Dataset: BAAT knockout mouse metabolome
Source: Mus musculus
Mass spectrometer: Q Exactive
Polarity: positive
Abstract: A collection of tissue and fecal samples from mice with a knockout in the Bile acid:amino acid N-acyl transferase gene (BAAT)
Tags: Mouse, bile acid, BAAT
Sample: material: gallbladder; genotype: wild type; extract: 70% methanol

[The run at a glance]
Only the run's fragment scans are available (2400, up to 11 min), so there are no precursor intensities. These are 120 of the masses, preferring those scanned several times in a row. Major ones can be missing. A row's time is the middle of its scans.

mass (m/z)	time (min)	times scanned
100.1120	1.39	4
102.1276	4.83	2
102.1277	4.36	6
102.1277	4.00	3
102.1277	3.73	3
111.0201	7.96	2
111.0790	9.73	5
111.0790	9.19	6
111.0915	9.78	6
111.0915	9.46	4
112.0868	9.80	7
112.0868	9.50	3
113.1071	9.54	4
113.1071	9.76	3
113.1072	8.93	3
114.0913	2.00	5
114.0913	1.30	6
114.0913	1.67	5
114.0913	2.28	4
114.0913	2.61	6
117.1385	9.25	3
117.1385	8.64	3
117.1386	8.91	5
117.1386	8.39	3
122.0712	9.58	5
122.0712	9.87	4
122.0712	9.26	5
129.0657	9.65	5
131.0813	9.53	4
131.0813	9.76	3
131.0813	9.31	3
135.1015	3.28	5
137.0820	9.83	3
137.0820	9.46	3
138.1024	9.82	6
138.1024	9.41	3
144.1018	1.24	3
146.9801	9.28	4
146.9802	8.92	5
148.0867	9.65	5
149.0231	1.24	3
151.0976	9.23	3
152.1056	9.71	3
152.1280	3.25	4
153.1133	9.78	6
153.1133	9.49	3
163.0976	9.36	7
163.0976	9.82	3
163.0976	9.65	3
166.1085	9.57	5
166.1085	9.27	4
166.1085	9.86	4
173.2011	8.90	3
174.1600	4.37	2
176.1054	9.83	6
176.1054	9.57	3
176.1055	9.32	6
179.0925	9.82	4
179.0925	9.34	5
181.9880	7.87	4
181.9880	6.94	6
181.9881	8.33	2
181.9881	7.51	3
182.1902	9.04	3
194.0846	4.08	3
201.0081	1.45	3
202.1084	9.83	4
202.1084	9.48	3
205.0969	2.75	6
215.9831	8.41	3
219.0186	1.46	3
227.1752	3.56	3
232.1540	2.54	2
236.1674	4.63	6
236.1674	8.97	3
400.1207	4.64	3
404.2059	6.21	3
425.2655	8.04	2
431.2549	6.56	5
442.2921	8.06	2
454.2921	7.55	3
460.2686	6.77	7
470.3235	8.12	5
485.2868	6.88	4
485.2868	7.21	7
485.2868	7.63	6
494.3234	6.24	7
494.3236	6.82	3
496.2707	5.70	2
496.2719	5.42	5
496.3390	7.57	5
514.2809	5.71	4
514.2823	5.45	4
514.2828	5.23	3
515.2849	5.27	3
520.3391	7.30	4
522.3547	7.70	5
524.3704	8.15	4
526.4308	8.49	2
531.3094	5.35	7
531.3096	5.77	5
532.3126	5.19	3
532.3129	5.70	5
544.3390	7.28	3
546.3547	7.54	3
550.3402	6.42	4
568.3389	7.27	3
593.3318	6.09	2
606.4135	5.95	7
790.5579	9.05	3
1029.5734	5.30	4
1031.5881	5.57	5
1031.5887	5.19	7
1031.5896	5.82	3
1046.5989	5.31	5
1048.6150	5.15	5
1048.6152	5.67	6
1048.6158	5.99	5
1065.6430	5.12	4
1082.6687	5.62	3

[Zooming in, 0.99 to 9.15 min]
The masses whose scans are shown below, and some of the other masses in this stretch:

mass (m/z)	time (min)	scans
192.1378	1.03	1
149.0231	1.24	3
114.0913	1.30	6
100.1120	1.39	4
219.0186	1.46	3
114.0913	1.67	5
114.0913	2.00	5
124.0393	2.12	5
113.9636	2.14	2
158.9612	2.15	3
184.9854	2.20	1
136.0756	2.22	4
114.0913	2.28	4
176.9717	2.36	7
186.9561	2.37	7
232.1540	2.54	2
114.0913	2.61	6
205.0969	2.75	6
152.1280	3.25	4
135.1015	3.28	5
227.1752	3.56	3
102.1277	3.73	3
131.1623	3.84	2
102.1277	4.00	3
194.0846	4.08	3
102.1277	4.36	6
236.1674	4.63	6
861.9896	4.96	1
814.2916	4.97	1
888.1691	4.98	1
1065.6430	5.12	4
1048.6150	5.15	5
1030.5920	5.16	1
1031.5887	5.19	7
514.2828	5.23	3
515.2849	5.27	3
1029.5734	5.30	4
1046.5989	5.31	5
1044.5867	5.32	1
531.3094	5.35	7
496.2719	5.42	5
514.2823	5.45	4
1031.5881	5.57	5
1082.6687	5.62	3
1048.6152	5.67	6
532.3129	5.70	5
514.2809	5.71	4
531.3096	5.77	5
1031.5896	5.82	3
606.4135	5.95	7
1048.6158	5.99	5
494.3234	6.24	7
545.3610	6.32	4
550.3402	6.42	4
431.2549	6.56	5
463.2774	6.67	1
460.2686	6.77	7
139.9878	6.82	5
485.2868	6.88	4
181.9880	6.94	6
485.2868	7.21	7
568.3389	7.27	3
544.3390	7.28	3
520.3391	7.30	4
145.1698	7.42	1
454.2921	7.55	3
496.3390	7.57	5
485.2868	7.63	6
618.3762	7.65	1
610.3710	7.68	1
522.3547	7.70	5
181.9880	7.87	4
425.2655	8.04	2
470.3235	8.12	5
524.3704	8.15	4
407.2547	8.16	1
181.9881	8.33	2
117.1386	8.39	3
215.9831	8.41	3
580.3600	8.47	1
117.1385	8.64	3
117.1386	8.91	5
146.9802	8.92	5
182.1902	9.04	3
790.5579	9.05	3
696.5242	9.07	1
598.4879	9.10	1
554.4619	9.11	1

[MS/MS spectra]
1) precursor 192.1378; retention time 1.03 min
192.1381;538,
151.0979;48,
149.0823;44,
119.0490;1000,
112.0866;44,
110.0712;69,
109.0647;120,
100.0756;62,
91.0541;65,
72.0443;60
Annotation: Ion formula C12H18NO+; adduct and structure open. Likely class: Benzene and substituted derivatives. A better scan would help confirm this.
Annotated peaks: 72.0443 C3H6NO+; 91.0541 C7H7+; 100.0756 C5H10NO+ (loss of C7H8); 109.0647 C7H9O+ (loss of C5H9N); 119.0490 C8H7O+ (loss of C4H11N); 192.1381 precursor

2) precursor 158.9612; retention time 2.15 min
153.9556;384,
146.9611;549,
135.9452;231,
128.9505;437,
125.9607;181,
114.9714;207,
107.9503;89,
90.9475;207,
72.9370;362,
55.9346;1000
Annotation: Likely inorganic or metal-containing ion.

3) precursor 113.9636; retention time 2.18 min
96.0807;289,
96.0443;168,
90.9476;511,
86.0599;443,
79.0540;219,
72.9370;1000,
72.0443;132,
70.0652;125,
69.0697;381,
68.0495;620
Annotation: Reads as iron adduct ion (FeC2H4NO+).

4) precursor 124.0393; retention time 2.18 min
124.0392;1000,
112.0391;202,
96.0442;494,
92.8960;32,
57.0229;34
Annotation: Tentative composition C6H6NO2+.
Annotated peaks: 96.0442 C5H6NO+ (loss of CO); 124.0392 precursor

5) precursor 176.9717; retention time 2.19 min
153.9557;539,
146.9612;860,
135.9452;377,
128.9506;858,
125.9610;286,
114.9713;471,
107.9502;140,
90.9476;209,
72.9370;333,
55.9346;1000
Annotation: Likely inorganic or metal-containing ion.

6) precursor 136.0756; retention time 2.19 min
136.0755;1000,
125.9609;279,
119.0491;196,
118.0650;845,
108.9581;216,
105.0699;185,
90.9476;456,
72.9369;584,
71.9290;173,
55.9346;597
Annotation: Ion formula C8H10NO+; adduct and structure open.

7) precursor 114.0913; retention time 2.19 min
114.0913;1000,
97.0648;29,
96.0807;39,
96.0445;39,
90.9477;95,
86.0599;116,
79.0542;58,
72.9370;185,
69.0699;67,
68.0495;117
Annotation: Ion C6H12NO+, likely [M+H]+ of C6H11NO; structure open.
Annotated peaks: 68.0495 C4H6N+ (loss of C2H6O); 69.0699 C5H9+ (loss of CH3NO); 79.0542 C6H7+ (loss of H2O + NH3); 86.0599 C4H8NO+ (loss of C2H4); 96.0807 C6H10N+ (loss of H2O); 97.0648 C6H9O+ (loss of NH3); 114.0913 precursor
Structure candidates for C6H11NO [M+H]+, most likely first: 0.42 Caprolactam, OC1=NCCCCC1; 0.03 cyclopentanecarboxamide, NC(=O)C1CCCC1; 0.03 2-hydroxyhexanenitrile, CCCCC(O)C#N; 0.52 not listed

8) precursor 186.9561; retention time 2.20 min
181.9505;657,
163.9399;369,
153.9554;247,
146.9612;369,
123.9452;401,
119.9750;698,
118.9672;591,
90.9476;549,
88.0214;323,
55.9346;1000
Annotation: Likely inorganic or metal-containing ion.

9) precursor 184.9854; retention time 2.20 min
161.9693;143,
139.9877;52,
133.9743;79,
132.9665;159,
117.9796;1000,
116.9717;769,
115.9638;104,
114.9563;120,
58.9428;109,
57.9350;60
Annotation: Likely inorganic or metal-containing ion.

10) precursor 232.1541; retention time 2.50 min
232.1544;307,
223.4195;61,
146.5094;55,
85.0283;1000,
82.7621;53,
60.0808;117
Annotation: Ion formula C11H22NO4+; adduct and structure open. Likely class: Fatty Acyls.
Annotated peaks: 60.0808 C3H10N+; 85.0283 C4H5O2+; 232.1544 precursor

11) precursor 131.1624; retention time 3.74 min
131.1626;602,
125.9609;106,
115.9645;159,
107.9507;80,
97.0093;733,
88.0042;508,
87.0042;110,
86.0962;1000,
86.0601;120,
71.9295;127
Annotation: No annotation.

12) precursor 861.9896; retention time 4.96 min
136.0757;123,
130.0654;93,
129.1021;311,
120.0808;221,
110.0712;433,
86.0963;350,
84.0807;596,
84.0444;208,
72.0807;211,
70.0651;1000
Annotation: Low-mass fragments fit 136.0757 C8H10NO+, 130.0654 C9H8N+, 129.1021 C6H13N2O+, 120.0808 C8H10N+, 110.0712 C5H8N3+, 86.0963 C5H12N+, 84.0807 C5H10N+, 84.0444 C4H6NO+, 72.0807 C4H10N+, 70.0651 C4H8N+.

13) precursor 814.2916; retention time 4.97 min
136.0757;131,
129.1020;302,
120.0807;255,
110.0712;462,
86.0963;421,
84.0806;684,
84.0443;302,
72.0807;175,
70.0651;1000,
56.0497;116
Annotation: Low-mass fragments fit 136.0757 C8H10NO+, 129.1020 C6H13N2O+, 120.0807 C8H10N+, 110.0712 C5H8N3+, 86.0963 C5H12N+, 84.0806 C5H10N+, 84.0443 C4H6NO+, 72.0807 C4H10N+, 70.0651 C4H8N+, 56.0497 C3H6N+.

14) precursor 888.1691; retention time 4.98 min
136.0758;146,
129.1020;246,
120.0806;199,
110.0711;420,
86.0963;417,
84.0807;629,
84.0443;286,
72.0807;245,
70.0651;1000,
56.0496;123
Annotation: Low-mass fragments fit 136.0758 C8H10NO+, 129.1020 C6H13N2O+, 120.0806 C8H10N+, 110.0711 C5H8N3+, 86.0963 C5H12N+, 84.0807 C5H10N+, 84.0443 C4H6NO+, 72.0807 C4H10N+, 70.0651 C4H8N+, 56.0496 C3H6N+.

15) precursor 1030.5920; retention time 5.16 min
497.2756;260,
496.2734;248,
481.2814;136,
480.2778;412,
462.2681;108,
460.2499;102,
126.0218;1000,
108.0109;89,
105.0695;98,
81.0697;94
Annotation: Low-mass fragments fit 105.0695 C8H9+, 81.0697 C6H9+.

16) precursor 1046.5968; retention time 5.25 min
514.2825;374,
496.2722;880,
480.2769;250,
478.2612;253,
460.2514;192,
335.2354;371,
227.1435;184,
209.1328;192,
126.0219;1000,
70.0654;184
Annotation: Low-mass fragments fit 70.0654 C4H8N+.

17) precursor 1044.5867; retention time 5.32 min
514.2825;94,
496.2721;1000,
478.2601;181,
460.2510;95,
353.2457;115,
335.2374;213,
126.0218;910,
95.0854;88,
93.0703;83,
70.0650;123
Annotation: Ion C52H90N3O14S2+, likely [2M+NH4]+ of C26H43NO7S; structure open. Likely class: Steroids and steroid derivatives. This ion alone may not settle the call.
Annotated peaks: 70.0650 C4H8N+; 93.0703 C7H9+; 95.0854 C7H11+; 126.0218 C2H8NO3S+; 335.2374 C24H31O+; 353.2457 C16H37N2O4S+; 496.2721 C26H42NO6S+; 514.2825 C26H44NO7S+

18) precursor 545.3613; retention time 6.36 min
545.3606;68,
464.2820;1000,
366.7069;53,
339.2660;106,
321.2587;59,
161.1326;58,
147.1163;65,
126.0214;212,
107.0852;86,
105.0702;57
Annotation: Ion C28H53N2O6S+, likely [M+NH4]+ of C28H49NO6S; structure open. Likely class: Steroids and steroid derivatives.
Annotated peaks: 105.0702 C8H9+; 107.0852 C8H11+; 126.0214 C2H8NO3S+; 147.1163 C11H15+; 161.1326 C12H17+; 464.2820 C26H42NO4S+; 545.3606 precursor
Structure candidates for C28H49NO6S [M+NH4]+, most likely first: 0.07 CCOC1CCC2(C)C(C1)CC(O)C1C2CCC2(C)C(C(C)CCC(=O)NCCS(=O)(=O)O)CCC12; 0.06 CCOC1CC2CC(O)CCC2(C)C2CCC3(C)C(C(C)CCC(=O)NCCS(=O)(=O)O)CCC3C12; 0.05 CCOS(=O)(=O)CCNC(=O)CCC(C)C1CCC2C3C(O)CC4CC(O)CCC4(C)C3CCC12C; 0.03 COC1CCC2(C)C(C1)CC(OC)C1C2CCC2(C)C(C(C)CCC(=O)NCCS(=O)(=O)O)CCC12; 0.79 not listed

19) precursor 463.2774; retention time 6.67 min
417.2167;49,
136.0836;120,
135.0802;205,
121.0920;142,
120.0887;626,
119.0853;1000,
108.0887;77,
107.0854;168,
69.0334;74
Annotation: Low-mass fragments fit 135.0802 C9H11O+, 119.0853 C9H11+, 107.0854 C8H11+, 69.0334 C4H5O+.

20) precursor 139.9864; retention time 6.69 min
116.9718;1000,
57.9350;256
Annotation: Likely inorganic or metal-containing ion.

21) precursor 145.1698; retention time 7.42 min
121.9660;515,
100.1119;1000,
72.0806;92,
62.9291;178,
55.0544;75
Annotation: Tentative composition C8H21N2+. Likely class: Organonitrogen compounds.
Annotated peaks: 55.0544 C4H7+; 72.0806 C4H10N+ (loss of C4H11N); 100.1119 C6H14N+ (loss of C2H7N)
Structure candidates for C8H20N2 [M+H]+, most likely first: 0.10 1-N,1-N,3-N,3-N-tetramethylbutane-1,3-diamine, CC(CCN(C)C)N(C)C; 0.07 N',N'-dimethylhexane-1,6-diamine, CN(C)CCCCCCN; 0.04 N,N'-diethylbutane-1,4-diamine, CCNCCCCNCC; 0.79 not listed

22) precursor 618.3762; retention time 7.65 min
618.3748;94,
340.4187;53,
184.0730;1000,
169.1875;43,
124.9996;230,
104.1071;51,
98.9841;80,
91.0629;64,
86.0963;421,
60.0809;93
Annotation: Tentative composition C31H57NO9P+.
Annotated peaks: 60.0809 C3H10N+; 86.0963 C5H12N+; 98.9841 H4O4P+; 104.1071 C5H14NO+; 124.9996 C2H6O4P+; 184.0730 C5H15NO4P+; 618.3748 precursor

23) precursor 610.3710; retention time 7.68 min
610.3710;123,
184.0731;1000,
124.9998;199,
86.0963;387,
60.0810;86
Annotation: A weak lead: PC 21:1;O2, C29H56NO10P, [M+H]+.
Annotated peaks: 60.0810 C3H10N+; 86.0963 C5H12N+; 124.9998 C2H6O4P+; 184.0731 C5H15NO4P+; 610.3710 precursor

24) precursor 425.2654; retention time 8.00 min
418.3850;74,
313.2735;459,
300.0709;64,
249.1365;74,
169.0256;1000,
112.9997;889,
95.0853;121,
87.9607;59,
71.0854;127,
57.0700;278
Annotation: Tentatively CCCCCCCCCCCCCCCC(=O)OCC(O)COP(=O)(O)OC or a related isomer (C20H41O7P, [M+H]+). Likely class: Glycerophospholipids.
Annotated peaks: 57.0700 C4H9+; 71.0854 C5H11+; 95.0853 C7H11+; 112.9997 CH6O4P+; 169.0256 C4H10O5P+; 313.2735 C19H37O3+

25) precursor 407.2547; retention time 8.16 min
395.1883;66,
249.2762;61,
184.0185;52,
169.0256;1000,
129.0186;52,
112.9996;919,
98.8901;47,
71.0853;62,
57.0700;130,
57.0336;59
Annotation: Ion C20H40O6P+, likely [M+H]+ of C20H39O6P; structure open.
Annotated peaks: 57.0336 C3H5O+; 57.0700 C4H9+; 71.0853 C5H11+; 112.9996 CH6O4P+; 169.0256 C4H10O5P+
Structure candidates, most likely first: 0.16 CCCCCCCCCCCCCCCC(=O)OCC1COP(=O)(OC)O1 as [M+H]+ (in silico); 0.09 CCCCCCCCCCCCCCCC(=O)OCC(O)COP(=O)(O)OC as [M+H-H2O]+; 0.75 not listed

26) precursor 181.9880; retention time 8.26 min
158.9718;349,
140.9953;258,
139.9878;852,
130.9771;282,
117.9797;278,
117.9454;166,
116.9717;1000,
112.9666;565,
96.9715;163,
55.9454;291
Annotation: Likely inorganic or metal-containing ion.

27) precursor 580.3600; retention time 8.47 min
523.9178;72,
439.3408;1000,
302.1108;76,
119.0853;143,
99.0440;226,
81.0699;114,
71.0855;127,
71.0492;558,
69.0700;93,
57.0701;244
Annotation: Ion formula C28H55NO9P+; adduct and structure open. Likely class: Glycerophospholipids. A better scan would help confirm this.
Annotated peaks: 57.0701 C4H9+; 69.0700 C5H9+; 71.0492 C4H7O+; 71.0855 C5H11+; 81.0699 C6H9+; 99.0440 C5H7O2+; 119.0853 C9H11+; 439.3408 C26H47O5+

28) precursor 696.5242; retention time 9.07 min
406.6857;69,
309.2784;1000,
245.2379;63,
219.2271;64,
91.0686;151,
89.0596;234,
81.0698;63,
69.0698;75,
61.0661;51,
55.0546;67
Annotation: Tentatively CCCCCCCCC=CCCCCCCCC(=O)OCCOCCOCCOCCOCCOCCOCCOCCOCCO or a related isomer (C36H70O11, [M+NH4]+). Likely class: Fatty Acyls.
Annotated peaks: 55.0546 C4H7+; 69.0698 C5H9+; 81.0698 C6H9+; 89.0596 C4H9O2+; 309.2784 C20H37O2+

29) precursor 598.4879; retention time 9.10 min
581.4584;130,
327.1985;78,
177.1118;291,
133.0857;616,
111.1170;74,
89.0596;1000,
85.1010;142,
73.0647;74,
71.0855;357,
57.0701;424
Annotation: Tentatively CCCCCCCCCCCCCCCOCCOCCOCCOCCOCCOCCOCCOCCO or a related isomer (C31H64O9, [M+NH4]+). Likely class: Organooxygen compounds.
Annotated peaks: 57.0701 C4H9+; 71.0855 C5H11+; 73.0647 C4H9O+; 85.1010 C6H13+; 111.1170 C8H15+

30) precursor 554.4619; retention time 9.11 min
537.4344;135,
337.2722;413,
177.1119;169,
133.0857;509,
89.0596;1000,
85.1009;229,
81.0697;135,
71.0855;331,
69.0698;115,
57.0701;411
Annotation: Tentatively CCCCCCCCCCCCCCCOCCOCCOCCOCCOCCOCCOCCO or a related isomer (C29H60O8, [M+NH4]+). Likely class: Organooxygen compounds.
Annotated peaks: 57.0701 C4H9+; 69.0698 C5H9+; 71.0855 C5H11+; 81.0697 C6H9+; 85.1009 C6H13+; 537.4344 C29H61O8+ (loss of NH3)

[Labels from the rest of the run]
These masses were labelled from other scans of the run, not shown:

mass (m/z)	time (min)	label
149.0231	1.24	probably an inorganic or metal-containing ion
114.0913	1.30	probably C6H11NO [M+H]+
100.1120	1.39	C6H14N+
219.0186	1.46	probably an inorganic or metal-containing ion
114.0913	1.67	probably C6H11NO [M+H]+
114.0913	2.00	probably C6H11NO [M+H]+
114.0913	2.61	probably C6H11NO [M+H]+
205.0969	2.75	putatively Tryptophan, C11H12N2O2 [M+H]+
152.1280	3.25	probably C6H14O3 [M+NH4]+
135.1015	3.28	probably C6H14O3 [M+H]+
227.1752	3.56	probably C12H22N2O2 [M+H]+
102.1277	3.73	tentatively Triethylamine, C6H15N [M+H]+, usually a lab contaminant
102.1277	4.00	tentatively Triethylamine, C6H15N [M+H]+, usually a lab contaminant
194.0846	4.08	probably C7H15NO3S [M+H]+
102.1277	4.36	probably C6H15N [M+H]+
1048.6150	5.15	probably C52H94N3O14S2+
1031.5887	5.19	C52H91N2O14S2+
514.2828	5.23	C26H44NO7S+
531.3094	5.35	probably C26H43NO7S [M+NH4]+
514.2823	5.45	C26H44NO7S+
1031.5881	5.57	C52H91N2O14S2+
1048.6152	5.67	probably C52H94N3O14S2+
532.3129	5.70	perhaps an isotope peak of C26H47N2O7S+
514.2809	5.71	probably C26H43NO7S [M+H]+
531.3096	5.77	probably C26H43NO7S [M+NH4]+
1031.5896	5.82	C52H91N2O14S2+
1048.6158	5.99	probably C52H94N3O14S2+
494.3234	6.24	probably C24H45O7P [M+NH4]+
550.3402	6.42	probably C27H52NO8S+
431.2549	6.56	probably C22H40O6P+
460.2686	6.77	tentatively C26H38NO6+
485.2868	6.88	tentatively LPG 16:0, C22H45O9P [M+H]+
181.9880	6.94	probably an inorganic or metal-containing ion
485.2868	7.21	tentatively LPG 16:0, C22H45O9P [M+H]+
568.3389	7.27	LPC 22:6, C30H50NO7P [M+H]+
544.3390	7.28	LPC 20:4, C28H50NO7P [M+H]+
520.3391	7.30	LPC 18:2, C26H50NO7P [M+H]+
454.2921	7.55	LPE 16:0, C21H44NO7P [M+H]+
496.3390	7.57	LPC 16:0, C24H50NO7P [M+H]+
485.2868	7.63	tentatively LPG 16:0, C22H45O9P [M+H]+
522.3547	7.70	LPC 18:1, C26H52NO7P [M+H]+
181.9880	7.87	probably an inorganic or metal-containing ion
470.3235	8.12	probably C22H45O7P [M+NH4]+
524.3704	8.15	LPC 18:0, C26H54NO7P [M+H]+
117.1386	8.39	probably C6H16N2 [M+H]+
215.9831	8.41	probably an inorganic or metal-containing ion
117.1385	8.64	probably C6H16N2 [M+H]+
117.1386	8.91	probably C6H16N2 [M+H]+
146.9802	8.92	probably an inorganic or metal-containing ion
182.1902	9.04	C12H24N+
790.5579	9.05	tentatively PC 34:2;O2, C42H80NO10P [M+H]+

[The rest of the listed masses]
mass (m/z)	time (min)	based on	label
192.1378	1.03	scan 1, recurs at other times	probably C12H18NO+ (perhaps background, or a peak's tail)
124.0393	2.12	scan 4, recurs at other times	tentatively C6H6NO2+ (perhaps background, or a peak's tail)
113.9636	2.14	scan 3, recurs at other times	probably an iron adduct ion (perhaps background, or a peak's tail)
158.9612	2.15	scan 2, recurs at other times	probably an inorganic or metal-containing ion (perhaps background, or a peak's tail)
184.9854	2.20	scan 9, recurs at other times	probably an inorganic or metal-containing ion (perhaps background, or a peak's tail)
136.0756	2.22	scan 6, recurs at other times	probably C8H10NO+ (perhaps background, or a peak's tail)
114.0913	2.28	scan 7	probably C6H11NO [M+H]+
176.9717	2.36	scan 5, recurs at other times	probably an inorganic or metal-containing ion (perhaps background, or a peak's tail)
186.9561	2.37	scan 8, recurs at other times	probably an inorganic or metal-containing ion (perhaps background, or a peak's tail)
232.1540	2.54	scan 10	C11H22NO4+
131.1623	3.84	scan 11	unknown
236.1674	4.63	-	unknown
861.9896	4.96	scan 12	unknown
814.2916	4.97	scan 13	unknown
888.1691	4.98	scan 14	unknown
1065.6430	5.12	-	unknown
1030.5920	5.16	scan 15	unknown
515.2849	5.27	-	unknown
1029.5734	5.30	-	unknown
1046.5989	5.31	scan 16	unknown
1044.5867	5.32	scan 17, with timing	probably [2M+NH4]+ of the molecule that gives 531.3094 (C26H43NO7S)
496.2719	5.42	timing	probably [M+H-H2O]+ of the molecule that gives 531.3094 (C26H43NO7S)
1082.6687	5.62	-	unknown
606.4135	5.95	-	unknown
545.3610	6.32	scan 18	probably C28H49NO6S [M+NH4]+
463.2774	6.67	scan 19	unknown
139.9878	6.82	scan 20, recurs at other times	probably an inorganic or metal-containing ion (perhaps background, or a peak's tail)
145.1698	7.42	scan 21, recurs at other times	tentatively C8H21N2+ (perhaps background, or a peak's tail)
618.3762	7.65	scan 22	tentatively C31H57NO9P+
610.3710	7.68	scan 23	tentatively PC 21:1;O2, C29H56NO10P [M+H]+
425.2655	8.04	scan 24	tentatively CCCCCCCCCCCCCCCC(=O)OCC(O)COP(=O)(O)OC or an isomer, C20H41O7P [M+H]+
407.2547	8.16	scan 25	probably C20H39O6P [M+H]+
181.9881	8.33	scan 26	probably an inorganic or metal-containing ion
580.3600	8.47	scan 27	probably C28H55NO9P+
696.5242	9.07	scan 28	tentatively CCCCCCCCC=CCCCCCCCC(=O)OCCOCCOCCOCCOCCOCCOCCOCCOCCO or an isomer, C36H70O11 [M+NH4]+, usually a lab contaminant
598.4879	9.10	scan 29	tentatively CCCCCCCCCCCCCCCOCCOCCOCCOCCOCCOCCOCCOCCO or an isomer, C31H64O9 [M+NH4]+, usually a lab contaminant
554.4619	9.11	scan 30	tentatively CCCCCCCCCCCCCCCOCCOCCOCCOCCOCCOCCOCCO or an isomer, C29H60O8 [M+NH4]+, usually a lab contaminant

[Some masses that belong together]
- At 5.35 min, 3 masses probably come from one molecule, C26H43NO7S: 531.3094 [M+NH4]+, 496.2719 [M+H-H2O]+ and 1044.5867 [2M+NH4]+.